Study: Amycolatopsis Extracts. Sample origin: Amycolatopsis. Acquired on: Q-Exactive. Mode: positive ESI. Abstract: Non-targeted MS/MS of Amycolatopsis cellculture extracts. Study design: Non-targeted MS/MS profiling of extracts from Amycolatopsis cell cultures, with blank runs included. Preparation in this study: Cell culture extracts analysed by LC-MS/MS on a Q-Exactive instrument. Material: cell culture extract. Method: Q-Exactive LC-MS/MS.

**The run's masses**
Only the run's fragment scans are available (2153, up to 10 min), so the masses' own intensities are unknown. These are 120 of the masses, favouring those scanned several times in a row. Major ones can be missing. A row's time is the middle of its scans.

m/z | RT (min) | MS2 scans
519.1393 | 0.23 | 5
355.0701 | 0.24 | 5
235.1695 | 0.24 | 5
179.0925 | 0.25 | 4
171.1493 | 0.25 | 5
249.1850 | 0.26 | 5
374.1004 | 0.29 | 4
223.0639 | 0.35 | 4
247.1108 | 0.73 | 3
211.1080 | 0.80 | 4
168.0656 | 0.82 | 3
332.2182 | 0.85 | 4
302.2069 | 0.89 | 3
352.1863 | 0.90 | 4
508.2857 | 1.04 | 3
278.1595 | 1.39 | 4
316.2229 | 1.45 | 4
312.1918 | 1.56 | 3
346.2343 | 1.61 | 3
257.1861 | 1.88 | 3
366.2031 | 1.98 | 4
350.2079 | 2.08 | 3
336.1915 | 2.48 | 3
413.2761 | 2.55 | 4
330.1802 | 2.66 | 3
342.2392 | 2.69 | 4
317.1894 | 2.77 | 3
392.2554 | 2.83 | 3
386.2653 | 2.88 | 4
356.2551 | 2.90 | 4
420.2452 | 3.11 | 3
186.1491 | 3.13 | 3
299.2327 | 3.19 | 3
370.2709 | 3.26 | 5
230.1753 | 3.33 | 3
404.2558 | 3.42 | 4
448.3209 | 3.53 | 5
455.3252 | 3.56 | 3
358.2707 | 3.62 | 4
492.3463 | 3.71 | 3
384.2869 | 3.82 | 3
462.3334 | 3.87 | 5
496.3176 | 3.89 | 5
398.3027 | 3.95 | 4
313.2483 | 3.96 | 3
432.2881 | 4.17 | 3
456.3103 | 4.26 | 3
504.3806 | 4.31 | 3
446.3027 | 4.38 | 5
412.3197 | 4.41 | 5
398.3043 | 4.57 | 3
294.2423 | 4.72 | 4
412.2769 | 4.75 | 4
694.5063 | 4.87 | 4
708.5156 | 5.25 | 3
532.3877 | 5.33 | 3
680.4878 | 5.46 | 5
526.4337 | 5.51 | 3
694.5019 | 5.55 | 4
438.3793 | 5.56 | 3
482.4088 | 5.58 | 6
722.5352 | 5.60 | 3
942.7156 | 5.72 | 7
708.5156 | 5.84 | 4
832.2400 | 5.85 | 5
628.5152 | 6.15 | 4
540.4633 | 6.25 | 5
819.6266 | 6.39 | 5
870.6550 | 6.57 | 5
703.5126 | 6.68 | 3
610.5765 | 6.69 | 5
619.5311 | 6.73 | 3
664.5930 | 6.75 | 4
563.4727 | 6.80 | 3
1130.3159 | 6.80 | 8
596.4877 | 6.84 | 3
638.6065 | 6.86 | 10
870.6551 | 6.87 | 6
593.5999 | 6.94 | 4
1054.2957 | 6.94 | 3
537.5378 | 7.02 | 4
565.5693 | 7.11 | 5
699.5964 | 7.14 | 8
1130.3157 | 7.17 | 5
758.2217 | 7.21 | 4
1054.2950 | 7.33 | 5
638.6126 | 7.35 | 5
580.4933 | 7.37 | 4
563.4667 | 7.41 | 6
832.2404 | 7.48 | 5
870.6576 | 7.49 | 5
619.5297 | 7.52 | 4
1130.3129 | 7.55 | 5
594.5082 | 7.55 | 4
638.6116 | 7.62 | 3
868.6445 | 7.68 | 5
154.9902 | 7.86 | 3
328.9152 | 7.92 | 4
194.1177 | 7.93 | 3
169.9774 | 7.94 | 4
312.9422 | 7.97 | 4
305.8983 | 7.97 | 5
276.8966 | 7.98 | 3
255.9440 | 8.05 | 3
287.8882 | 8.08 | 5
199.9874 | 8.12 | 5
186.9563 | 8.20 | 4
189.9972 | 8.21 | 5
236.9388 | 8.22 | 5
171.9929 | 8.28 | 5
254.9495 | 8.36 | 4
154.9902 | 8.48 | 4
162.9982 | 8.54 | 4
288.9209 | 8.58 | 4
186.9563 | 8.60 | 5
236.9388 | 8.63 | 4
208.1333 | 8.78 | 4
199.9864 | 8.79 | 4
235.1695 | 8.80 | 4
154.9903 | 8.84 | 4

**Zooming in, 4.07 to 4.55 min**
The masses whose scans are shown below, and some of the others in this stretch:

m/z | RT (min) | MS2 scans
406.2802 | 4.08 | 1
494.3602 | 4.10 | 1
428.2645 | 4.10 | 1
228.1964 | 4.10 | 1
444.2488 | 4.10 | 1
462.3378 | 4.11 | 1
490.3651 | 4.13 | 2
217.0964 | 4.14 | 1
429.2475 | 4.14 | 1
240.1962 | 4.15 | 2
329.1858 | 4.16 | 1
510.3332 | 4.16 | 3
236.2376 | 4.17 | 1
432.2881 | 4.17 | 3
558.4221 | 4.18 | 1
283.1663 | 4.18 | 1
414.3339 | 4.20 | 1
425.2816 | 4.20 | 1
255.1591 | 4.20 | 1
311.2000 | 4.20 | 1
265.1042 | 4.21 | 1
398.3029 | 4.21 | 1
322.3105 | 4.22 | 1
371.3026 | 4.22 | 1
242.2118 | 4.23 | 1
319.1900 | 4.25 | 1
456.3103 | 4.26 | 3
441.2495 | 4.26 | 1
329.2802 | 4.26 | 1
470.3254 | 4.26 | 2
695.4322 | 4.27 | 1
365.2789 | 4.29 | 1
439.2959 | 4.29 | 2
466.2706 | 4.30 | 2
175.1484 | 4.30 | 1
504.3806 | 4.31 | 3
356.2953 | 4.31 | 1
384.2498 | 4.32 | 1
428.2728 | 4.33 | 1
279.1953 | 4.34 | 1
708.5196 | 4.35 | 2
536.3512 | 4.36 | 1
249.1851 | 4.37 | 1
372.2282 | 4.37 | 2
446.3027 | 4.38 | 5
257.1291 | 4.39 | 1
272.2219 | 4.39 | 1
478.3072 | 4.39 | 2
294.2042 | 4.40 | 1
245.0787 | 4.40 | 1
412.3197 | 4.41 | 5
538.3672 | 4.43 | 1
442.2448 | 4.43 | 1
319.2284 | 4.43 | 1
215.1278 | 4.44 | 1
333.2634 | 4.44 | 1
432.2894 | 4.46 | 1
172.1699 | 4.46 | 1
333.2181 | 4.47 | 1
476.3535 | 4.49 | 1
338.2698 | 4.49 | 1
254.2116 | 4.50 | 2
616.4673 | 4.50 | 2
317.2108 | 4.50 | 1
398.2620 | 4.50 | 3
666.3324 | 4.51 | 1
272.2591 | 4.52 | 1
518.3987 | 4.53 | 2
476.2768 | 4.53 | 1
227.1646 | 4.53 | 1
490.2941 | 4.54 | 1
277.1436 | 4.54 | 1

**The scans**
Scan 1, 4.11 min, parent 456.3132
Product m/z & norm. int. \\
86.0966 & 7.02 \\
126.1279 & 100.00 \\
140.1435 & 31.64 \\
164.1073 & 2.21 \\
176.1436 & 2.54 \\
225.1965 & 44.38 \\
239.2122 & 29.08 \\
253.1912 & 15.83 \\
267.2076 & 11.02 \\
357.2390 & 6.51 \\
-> By mass alone: 140.1435 C9H18N+, 126.1279 C8H16N+, 86.0966 C5H12N+. No formula scored well. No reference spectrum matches.

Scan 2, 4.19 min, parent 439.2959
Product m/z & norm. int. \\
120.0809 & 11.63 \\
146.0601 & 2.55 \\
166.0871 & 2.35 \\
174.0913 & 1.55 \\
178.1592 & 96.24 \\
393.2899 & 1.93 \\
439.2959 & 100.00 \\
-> Composition C27H39N2O3+; not identified further. A better scan would help confirm this.
Assigned peaks: 120.0809: C8H10N+ | 178.1592: C12H20N+ | 439.2959: C27H39N2O3+ precursor

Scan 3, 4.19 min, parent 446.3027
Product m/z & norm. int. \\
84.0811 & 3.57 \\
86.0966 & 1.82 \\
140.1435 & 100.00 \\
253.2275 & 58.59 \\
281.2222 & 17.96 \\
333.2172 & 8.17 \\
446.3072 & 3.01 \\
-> Composition C25H40N3O4+; not identified further.
Assigned peaks: 140.1435: C9H18N+ | 253.2275: C15H29N2O+ | 281.2222: C16H29N2O2+ | 333.2172: C19H29N2O3+

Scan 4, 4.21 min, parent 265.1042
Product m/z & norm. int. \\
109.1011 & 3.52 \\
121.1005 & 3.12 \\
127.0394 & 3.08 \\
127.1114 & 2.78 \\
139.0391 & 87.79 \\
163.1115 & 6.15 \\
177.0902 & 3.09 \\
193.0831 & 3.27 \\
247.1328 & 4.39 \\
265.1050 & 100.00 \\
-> By mass alone: 139.0391 C7H7O3+. No formula scored well. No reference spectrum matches.

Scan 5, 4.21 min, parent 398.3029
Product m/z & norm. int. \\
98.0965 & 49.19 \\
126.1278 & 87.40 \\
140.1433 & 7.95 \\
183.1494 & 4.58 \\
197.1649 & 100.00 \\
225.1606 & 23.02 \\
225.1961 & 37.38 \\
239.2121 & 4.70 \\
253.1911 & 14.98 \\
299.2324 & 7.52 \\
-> By mass alone: 140.1433 C9H18N+, 126.1278 C8H16N+, 98.0965 C6H12N+. Candidate ion formulas, none certain: C21H40N3O4+, score 0.11. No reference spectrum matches.

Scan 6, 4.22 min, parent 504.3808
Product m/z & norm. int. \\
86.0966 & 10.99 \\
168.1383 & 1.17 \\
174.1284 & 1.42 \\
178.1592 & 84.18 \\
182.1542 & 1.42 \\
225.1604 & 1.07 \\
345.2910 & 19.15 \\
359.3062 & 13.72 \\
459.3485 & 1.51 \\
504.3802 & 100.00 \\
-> By mass alone: 86.0966 C5H12N+. Candidate ion formulas, none certain: C27H55NO5P+, score 0.36; C29H50N3O4+, score 0.15. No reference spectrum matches.

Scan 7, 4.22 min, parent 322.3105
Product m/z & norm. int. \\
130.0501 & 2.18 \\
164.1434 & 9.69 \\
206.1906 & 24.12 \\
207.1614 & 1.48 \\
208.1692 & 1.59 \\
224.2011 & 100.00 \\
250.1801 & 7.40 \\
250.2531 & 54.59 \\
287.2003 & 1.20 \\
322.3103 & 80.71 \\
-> Composition C21H40NO+; not identified further.
Assigned peaks: 164.1434: C11H18N+ | 206.1906: C14H24N+ | 224.2011: C14H26NO+ | 250.2531: C17H32N+ | 322.3103: C21H40NO+ precursor

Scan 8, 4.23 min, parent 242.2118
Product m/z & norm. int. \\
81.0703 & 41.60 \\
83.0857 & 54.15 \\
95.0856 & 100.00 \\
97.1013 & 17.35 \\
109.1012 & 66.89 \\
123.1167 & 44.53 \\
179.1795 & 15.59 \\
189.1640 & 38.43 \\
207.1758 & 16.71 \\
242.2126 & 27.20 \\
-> Composition C14H28NO2+; not identified further.
Assigned peaks: 81.0703: C6H9+ | 83.0857: C6H11+ | 95.0856: C7H11+ | 97.1013: C7H13+ | 109.1012: C8H13+ | 123.1167: C9H15+ | 179.1795: C13H23+ | 189.1640: C14H21+ | 242.2126: C14H28NO2+ precursor

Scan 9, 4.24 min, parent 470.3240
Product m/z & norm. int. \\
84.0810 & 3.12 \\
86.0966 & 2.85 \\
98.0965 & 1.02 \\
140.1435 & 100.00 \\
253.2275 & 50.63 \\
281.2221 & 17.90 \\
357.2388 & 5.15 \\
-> By mass alone: 140.1435 C9H18N+. Candidate ion formulas, none certain: C24H44N3O6+, score 0.12. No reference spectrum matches.

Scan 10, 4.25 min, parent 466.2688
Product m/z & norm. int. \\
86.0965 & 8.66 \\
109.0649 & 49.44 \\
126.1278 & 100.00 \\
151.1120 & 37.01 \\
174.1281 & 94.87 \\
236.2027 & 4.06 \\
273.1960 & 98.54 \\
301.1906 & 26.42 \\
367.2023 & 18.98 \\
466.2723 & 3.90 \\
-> Likely formula C27H35N3O4 ([M+H]+, ion C27H36N3O4+).
Assigned peaks: 86.0965: C5H12N+ | 109.0649: C7H9O+ | 126.1278: C8H16N+ | 151.1120: C10H15O+ | 174.1281: C12H16N+ | 273.1960: C17H25N2O+ | 301.1906: C18H25N2O2+ | 367.2023: C22H27N2O3+ | 466.2723: C27H36N3O4+ precursor

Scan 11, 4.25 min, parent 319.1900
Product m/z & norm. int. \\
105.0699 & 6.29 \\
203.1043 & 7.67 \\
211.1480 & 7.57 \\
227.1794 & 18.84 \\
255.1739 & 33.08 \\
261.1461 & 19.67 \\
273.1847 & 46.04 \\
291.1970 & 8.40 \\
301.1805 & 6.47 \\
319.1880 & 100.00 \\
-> Mass differences fit H2O to 301.1805, CH2O2 to 273.1847, CH2O2 + H2O to 255.1739. By mass alone: 105.0699 C8H9+. No formula scored well. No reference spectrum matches.

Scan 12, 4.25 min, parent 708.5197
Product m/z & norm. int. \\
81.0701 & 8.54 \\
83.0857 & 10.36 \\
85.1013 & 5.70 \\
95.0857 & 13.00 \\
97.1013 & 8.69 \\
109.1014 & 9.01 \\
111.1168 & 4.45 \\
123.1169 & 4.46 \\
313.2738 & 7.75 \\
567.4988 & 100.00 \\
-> Composition C37H75NO9P+; not identified further.
Assigned peaks: 81.0701: C6H9+ | 83.0857: C6H11+ | 85.1013: C6H13+ | 95.0857: C7H11+ | 97.1013: C7H13+ | 109.1014: C8H13+ | 111.1168: C8H15+ | 123.1169: C9H15+ | 313.2738: C19H37O3+ | 567.4988: C35H67O5+

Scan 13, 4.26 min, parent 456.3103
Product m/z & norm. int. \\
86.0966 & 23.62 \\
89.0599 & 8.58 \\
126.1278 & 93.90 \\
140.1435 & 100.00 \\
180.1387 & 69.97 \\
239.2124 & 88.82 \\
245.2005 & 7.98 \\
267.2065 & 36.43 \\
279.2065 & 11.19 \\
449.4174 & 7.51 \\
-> By mass alone: 140.1435 C9H18N+, 126.1278 C8H16N+, 89.0599 C4H9O2+, 86.0966 C5H12N+. Often a marker: 86.0966 (leucine or isoleucine immonium); isomers are possible. No formula scored well. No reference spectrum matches.

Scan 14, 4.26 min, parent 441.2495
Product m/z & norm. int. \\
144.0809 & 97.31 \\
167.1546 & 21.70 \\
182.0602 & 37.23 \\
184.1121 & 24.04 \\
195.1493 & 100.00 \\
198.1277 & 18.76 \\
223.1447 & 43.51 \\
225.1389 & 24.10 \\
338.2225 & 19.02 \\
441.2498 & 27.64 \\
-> Likely formula C24H32N4O4 ([M+H]+, ion C24H33N4O4+). Likely class: Carboxylic acids and derivatives.
Assigned peaks: 144.0809: C10H10N+ | 167.1546: C10H19N2+ | 182.0602: C12H8NO+ | 184.1121: C13H14N+ | 195.1493: C11H19N2O+ | 198.1277: C14H16N+ | 223.1447: C12H19N2O2+ | 225.1389: C15H17N2+ | 338.2225: C21H28N3O+ | 441.2498: C24H33N4O4+ precursor

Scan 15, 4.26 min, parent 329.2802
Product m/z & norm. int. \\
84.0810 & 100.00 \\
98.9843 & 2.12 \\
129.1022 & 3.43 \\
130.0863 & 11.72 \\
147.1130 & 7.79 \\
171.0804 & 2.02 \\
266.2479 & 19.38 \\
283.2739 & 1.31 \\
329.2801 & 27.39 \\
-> [M+H]+ of Lauroyl Lysine (C18H36N2O3); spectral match. CCCCCCCCCCCC(=O)NCCCCC(N)C(=O)O Chain isomers are possible.
Assigned peaks: 84.0810: C5H10N+ | 129.1022: C6H13N2O+ | 130.0863: C6H12NO2+ | 147.1130: C6H15N2O2+ | 266.2479: C17H32NO+ | 329.2801: C18H37N2O3+ precursor

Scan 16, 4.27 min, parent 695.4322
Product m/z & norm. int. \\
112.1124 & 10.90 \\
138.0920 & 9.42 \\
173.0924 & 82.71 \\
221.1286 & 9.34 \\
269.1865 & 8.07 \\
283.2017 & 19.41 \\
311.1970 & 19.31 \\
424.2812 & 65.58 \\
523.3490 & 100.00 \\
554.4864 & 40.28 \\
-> By mass alone: 138.0920 C8H12NO+, 112.1124 C7H14N+. No formula scored well. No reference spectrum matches.

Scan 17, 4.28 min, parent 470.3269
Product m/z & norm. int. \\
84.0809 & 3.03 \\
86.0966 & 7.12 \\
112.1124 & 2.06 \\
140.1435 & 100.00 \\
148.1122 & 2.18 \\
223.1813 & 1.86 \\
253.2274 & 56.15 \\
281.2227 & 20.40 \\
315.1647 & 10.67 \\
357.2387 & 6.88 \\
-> By mass alone: 140.1435 C9H18N+, 86.0966 C5H12N+. No formula scored well. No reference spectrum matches.

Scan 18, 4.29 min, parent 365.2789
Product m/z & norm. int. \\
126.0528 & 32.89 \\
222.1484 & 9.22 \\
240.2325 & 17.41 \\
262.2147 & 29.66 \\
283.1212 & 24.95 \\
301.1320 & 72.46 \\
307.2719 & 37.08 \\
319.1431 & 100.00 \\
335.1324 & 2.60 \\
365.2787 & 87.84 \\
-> Ion formula probably C19H38N2NaO3+.

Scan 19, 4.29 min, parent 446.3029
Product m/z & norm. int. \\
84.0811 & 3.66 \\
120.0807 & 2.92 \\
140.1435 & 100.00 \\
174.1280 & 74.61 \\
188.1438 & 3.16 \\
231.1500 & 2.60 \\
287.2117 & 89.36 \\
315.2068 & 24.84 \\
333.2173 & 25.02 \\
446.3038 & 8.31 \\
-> Ion formula probably C25H40N3O4+.
Assigned peaks: 140.1435: C9H18N+ | 174.1280: C12H16N+ | 287.2117: C18H27N2O+ | 315.2068: C19H27N2O2+ | 333.2173: C19H29N2O3+ | 446.3038: C25H40N3O4+ precursor

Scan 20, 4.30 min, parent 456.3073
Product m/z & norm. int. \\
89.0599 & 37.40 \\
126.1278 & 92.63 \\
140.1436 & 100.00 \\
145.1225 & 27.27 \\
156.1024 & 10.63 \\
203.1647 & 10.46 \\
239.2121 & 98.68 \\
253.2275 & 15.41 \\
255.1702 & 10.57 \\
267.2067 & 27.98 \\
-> Mass differences fit C8H13NO5 to 253.2275. By mass alone: 156.1024 C8H14NO2+, 145.1225 C8H17O2+, 140.1436 C9H18N+, 126.1278 C8H16N+, 89.0599 C4H9O2+. Often a marker: 89.0599 (polyethylene glycol unit); isomers are possible. Candidate ion formulas, none certain: C23H42N3O6+, score 0.38. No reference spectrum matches.

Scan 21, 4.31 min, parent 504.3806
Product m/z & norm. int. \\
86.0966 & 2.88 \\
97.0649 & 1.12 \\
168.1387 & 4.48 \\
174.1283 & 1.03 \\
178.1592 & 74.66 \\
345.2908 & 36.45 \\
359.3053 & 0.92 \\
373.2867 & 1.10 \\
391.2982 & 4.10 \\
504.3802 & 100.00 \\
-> By mass alone: 168.1387 C10H18NO+. Candidate ion formulas, none certain: C29H50N3O4+, score 0.33. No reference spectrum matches.

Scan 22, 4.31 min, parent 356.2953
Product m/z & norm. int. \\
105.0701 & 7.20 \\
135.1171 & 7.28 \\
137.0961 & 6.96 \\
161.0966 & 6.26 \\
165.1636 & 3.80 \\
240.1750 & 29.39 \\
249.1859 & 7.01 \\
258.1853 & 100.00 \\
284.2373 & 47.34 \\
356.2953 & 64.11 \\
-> Composition C24H38NO+; not identified further.
Assigned peaks: 105.0701: C8H9+ | 135.1171: C10H15+ | 137.0961: C9H13O+ | 161.0966: C11H13O+ | 240.1750: C17H22N+ | 258.1853: C17H24NO+ | 284.2373: C20H30N+ | 356.2953: C24H38NO+ precursor

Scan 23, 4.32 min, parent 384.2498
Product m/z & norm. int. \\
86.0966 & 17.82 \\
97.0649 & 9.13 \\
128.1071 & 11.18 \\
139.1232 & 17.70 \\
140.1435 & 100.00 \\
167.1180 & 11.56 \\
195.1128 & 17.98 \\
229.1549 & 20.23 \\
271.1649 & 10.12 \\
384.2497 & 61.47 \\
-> Likely formula C19H33N3O5 ([M+H]+, ion C19H34N3O5+).
Assigned peaks: 86.0966: C5H12N+ | 97.0649: C6H9O+ | 128.1071: C7H14NO+ | 139.1232: C8H15N2+ | 140.1435: C9H18N+ | 167.1180: C9H15N2O+ | 195.1128: C10H15N2O2+ | 229.1549: C11H21N2O3+ | 271.1649: C13H23N2O4+ | 384.2497: C19H34N3O5+ precursor

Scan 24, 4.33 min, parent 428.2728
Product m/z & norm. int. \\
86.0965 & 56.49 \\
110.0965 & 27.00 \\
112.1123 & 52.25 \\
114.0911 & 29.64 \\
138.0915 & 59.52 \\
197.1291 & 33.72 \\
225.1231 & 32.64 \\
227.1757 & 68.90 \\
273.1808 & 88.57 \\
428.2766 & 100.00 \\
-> By mass alone: 138.0915 C8H12NO+, 112.1123 C7H14N+, 110.0965 C7H12N+, 86.0965 C5H12N+. Often a marker: 86.0965 (leucine or isoleucine immonium); isomers are possible. No formula scored well. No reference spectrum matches.

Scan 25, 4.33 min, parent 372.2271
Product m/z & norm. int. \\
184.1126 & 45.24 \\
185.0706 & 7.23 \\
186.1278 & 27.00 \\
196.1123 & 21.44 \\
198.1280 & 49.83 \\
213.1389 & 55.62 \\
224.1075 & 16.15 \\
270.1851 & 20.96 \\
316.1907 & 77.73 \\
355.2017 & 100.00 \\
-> Likely formula C21H29N3O3 ([M+H]+, ion C21H30N3O3+).
Assigned peaks: 184.1126: C13H14N+ | 185.0706: C11H9N2O+ | 186.1278: C13H16N+ | 196.1123: C14H14N+ | 198.1280: C14H16N+ | 213.1389: C14H17N2+ | 224.1075: C15H14NO+ | 270.1851: C18H24NO+ | 316.1907: C19H26NO3+ | 355.2017: C21H27N2O3+

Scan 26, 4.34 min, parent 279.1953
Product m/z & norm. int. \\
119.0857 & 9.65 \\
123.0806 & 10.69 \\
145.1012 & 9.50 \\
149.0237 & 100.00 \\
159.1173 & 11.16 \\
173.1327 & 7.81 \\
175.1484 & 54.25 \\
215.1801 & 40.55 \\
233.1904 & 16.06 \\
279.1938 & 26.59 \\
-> Composition C17H27O3+; not identified further.
Assigned peaks: 119.0857: C9H11+ | 123.0806: C8H11O+ | 145.1012: C11H13+ | 159.1173: C12H15+ | 173.1327: C13H17+ | 175.1484: C13H19+ | 215.1801: C16H23+ | 233.1904: C16H25O+ | 279.1938: C17H27O3+ precursor

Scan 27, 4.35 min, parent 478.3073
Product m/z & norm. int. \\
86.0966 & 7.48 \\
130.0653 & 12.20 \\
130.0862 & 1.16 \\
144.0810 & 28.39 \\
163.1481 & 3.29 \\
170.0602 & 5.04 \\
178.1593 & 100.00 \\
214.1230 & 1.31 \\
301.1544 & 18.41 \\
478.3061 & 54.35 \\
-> Ion formula probably C29H40N3O3+.
Assigned peaks: 86.0966: C5H12N+ | 130.0653: C9H8N+ | 144.0810: C10H10N+ | 170.0602: C11H8NO+ | 178.1593: C12H20N+ | 301.1544: C17H21N2O3+ | 478.3061: C29H40N3O3+ precursor

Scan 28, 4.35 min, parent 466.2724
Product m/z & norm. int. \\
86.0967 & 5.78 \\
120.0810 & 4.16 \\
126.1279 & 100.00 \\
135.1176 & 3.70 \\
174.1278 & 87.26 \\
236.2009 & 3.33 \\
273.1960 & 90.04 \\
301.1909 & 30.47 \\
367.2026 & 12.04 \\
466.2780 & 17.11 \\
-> Likely formula C27H35N3O4 ([M+H]+, ion C27H36N3O4+).
Assigned peaks: 86.0967: C5H12N+ | 120.0810: C8H10N+ | 126.1279: C8H16N+ | 174.1278: C12H16N+ | 273.1960: C17H25N2O+ | 301.1909: C18H25N2O2+ | 367.2026: C22H27N2O3+

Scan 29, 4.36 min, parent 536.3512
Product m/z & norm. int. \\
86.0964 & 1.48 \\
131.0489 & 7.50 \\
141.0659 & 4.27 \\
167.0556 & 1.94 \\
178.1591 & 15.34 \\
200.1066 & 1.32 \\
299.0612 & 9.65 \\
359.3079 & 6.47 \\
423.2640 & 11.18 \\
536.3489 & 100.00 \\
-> By mass alone: 141.0659 C6H9N2O2+, 86.0964 C5H12N+. No formula scored well. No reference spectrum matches.

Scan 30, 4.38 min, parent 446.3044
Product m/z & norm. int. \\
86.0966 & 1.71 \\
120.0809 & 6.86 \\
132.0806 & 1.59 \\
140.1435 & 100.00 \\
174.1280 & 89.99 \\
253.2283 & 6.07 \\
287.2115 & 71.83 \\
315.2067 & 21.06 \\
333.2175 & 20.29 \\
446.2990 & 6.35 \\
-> Ion formula probably C25H40N3O4+. Likely class: Carboxylic acids and derivatives.
Assigned peaks: 120.0809: C8H10N+ | 140.1435: C9H18N+ | 174.1280: C12H16N+ | 253.2283: C15H29N2O+ | 287.2115: C18H27N2O+ | 315.2067: C19H27N2O2+ | 333.2175: C19H29N2O3+ | 446.2990: C25H40N3O4+ precursor

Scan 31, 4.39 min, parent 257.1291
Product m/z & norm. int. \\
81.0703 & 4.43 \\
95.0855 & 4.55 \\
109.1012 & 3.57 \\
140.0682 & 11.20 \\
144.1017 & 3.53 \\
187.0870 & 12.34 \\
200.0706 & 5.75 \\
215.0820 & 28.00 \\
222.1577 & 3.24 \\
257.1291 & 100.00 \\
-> Ion formula probably C15H17N2O2+.
Assigned peaks: 81.0703: C6H9+ | 95.0855: C7H11+ | 109.1012: C8H13+ | 187.0870: C11H11N2O+ | 200.0706: C12H10NO2+ | 215.0820: C12H11N2O2+ | 257.1291: C15H17N2O2+ precursor

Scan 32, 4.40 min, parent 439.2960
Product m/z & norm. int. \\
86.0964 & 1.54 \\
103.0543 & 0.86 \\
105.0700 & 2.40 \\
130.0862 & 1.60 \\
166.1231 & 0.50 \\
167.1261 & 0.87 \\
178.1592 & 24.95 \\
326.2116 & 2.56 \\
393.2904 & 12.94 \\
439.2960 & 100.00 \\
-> Level 4: C27H38N2O3 | [M+H]+.
Assigned peaks: 86.0964: C5H12N+ | 105.0700: C8H9+ | 130.0862: C6H12NO2+ | 178.1592: C12H20N+ | 326.2116: C21H28NO2+ | 393.2904: C26H37N2O+ | 439.2960: C27H39N2O3+ precursor

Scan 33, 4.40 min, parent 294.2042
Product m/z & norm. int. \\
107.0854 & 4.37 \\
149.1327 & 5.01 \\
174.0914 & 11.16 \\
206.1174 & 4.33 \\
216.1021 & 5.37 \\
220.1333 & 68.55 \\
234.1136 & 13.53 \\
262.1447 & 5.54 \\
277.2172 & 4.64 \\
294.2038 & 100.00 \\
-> Composition C15H29NNaO3+; not identified further. This ion alone may not settle the call.

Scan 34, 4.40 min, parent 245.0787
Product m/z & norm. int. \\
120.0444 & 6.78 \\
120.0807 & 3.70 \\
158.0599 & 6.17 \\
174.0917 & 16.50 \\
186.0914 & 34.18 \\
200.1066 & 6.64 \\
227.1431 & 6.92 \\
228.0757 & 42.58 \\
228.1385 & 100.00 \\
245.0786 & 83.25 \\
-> Ion formula probably C12H14NaO4+. A better scan would help confirm this. Much of the strong signal is not assigned to this ion.

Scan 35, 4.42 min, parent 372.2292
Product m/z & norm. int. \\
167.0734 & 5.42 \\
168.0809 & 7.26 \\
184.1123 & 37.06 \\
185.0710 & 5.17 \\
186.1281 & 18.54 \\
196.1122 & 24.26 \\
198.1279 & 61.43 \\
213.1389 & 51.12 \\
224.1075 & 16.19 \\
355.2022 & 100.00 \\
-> Likely formula C21H29N3O3 ([M+H]+, ion C21H30N3O3+).
Assigned peaks: 168.0809: C12H10N+ | 184.1123: C13H14N+ | 185.0710: C11H9N2O+ | 186.1281: C13H16N+ | 196.1122: C14H14N+ | 198.1279: C14H16N+ | 213.1389: C14H17N2+ | 224.1075: C15H14NO+ | 355.2022: C21H27N2O3+

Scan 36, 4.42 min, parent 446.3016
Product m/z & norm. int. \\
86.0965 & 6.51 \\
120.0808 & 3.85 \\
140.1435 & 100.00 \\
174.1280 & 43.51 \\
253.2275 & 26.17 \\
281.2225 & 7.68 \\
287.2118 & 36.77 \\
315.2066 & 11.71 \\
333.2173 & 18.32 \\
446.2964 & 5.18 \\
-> Composition C25H40N3O4+; not identified further.
Assigned peaks: 86.0965: C5H12N+ | 140.1435: C9H18N+ | 174.1280: C12H16N+ | 253.2275: C15H29N2O+ | 281.2225: C16H29N2O2+ | 287.2118: C18H27N2O+ | 315.2066: C19H27N2O2+ | 333.2173: C19H29N2O3+ | 446.2964: C25H40N3O4+ precursor

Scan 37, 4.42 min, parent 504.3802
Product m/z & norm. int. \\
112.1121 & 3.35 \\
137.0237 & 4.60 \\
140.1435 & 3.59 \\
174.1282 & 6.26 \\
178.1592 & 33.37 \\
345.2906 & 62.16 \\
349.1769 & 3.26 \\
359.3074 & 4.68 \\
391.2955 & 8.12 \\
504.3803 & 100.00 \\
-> By mass alone: 174.1282 C12H16N+, 140.1435 C9H18N+, 112.1121 C7H14N+. Candidate ion formulas, none certain: C29H50N3O4+, score 0.29. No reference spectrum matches.

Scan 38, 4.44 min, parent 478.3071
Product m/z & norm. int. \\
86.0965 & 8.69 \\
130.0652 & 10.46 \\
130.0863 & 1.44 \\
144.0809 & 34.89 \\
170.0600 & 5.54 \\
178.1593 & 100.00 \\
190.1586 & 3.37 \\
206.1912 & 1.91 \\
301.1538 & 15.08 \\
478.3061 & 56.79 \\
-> Ion formula probably C29H40N3O3+.
Assigned peaks: 86.0965: C5H12N+ | 130.0652: C9H8N+ | 144.0809: C10H10N+ | 170.0600: C11H8NO+ | 178.1593: C12H20N+ | 301.1538: C17H21N2O3+ | 478.3061: C29H40N3O3+ precursor

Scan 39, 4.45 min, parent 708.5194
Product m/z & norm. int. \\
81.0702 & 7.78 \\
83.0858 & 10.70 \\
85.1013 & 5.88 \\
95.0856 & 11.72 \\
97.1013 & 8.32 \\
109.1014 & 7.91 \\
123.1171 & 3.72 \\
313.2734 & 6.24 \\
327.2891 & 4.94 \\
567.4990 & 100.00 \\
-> Composition C37H75NO9P+; not identified further. Likely class: Glycerophospholipids.
Assigned peaks: 81.0702: C6H9+ | 83.0858: C6H11+ | 85.1013: C6H13+ | 95.0856: C7H11+ | 97.1013: C7H13+ | 109.1014: C8H13+ | 313.2734: C19H37O3+ | 327.2891: C20H39O3+ | 567.4990: C35H67O5+

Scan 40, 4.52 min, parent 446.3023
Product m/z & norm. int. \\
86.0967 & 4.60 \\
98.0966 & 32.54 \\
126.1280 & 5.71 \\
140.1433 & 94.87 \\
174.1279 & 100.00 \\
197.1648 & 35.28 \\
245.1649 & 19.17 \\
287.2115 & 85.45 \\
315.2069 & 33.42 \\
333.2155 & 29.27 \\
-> Ion formula probably C25H40N3O4+. Likely class: Carboxylic acids and derivatives.
Assigned peaks: 86.0967: C5H12N+ | 98.0966: C6H12N+ | 126.1280: C8H16N+ | 140.1433: C9H18N+ | 174.1279: C12H16N+ | 197.1648: C11H21N2O+ | 245.1649: C15H21N2O+ | 287.2115: C18H27N2O+ | 315.2069: C19H27N2O2+

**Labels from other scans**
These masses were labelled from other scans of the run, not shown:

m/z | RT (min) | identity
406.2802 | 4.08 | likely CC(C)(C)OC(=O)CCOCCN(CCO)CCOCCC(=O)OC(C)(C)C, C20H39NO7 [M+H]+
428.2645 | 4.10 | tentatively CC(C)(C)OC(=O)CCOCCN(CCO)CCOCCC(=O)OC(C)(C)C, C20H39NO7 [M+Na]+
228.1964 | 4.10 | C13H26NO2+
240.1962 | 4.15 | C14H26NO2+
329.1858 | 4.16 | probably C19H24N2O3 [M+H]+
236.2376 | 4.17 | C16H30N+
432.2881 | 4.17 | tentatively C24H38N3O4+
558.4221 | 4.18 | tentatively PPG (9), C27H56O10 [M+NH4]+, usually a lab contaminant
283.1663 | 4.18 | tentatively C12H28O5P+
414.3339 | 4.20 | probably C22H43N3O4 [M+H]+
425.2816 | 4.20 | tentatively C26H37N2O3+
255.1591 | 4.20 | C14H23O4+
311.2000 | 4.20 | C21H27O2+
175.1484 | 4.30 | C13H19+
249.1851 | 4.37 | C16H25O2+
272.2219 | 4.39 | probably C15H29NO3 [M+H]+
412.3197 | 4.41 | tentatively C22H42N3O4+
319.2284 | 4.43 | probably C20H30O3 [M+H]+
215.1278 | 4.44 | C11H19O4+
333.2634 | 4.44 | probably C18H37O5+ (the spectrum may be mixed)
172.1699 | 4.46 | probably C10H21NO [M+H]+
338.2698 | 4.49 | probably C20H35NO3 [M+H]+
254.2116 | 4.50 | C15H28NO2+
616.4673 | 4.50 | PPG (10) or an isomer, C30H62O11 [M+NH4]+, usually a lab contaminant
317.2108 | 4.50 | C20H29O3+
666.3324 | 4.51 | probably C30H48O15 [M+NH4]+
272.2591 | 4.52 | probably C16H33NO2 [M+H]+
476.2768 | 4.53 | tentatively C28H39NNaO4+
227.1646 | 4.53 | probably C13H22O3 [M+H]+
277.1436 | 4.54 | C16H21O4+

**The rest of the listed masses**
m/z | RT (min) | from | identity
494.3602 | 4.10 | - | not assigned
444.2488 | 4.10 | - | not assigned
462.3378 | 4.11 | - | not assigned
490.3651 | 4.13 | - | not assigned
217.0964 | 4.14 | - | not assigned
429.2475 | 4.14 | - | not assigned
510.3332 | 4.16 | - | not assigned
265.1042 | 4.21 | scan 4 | not assigned
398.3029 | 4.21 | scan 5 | not assigned
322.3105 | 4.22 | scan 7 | C21H40NO+
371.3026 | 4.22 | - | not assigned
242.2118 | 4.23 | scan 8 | C14H28NO2+
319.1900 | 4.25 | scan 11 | not assigned
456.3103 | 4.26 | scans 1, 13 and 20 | not assigned
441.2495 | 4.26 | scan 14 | probably C24H32N4O4 [M+H]+
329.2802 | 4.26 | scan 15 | putatively Lauroyl Lysine or an isomer, C18H36N2O3 [M+H]+
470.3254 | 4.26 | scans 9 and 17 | not assigned
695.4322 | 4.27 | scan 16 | not assigned
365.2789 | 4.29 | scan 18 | tentatively C19H38N2NaO3+
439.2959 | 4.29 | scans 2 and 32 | probably C27H38N2O3 [M+H]+
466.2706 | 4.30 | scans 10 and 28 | probably C27H35N3O4 [M+H]+
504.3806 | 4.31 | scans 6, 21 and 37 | not assigned
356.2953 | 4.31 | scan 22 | C24H38NO+
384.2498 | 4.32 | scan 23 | probably C19H33N3O5 [M+H]+
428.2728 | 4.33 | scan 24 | not assigned
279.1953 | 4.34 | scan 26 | C17H27O3+
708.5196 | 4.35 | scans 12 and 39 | C37H75NO9P+
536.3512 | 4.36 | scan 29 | not assigned
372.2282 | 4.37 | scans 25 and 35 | probably C21H29N3O3 [M+H]+
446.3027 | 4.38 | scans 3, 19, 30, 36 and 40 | C25H40N3O4+
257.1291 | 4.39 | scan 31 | tentatively C15H17N2O2+
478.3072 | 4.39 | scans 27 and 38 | tentatively C29H40N3O3+
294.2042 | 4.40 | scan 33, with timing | probably [M+Na]+ of the molecule that gives 272.2219 (C15H29NO3)
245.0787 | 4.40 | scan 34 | tentatively C12H14NaO4+ (the spectrum may be mixed)
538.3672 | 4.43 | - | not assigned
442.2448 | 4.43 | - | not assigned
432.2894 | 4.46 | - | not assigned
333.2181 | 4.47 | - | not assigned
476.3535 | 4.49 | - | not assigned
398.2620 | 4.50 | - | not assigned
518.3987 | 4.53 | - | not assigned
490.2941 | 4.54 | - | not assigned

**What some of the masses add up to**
- At 4.39 min, 2 masses probably come from one molecule, C15H29NO3: 272.2219 [M+H]+ and 294.2042 [M+Na]+.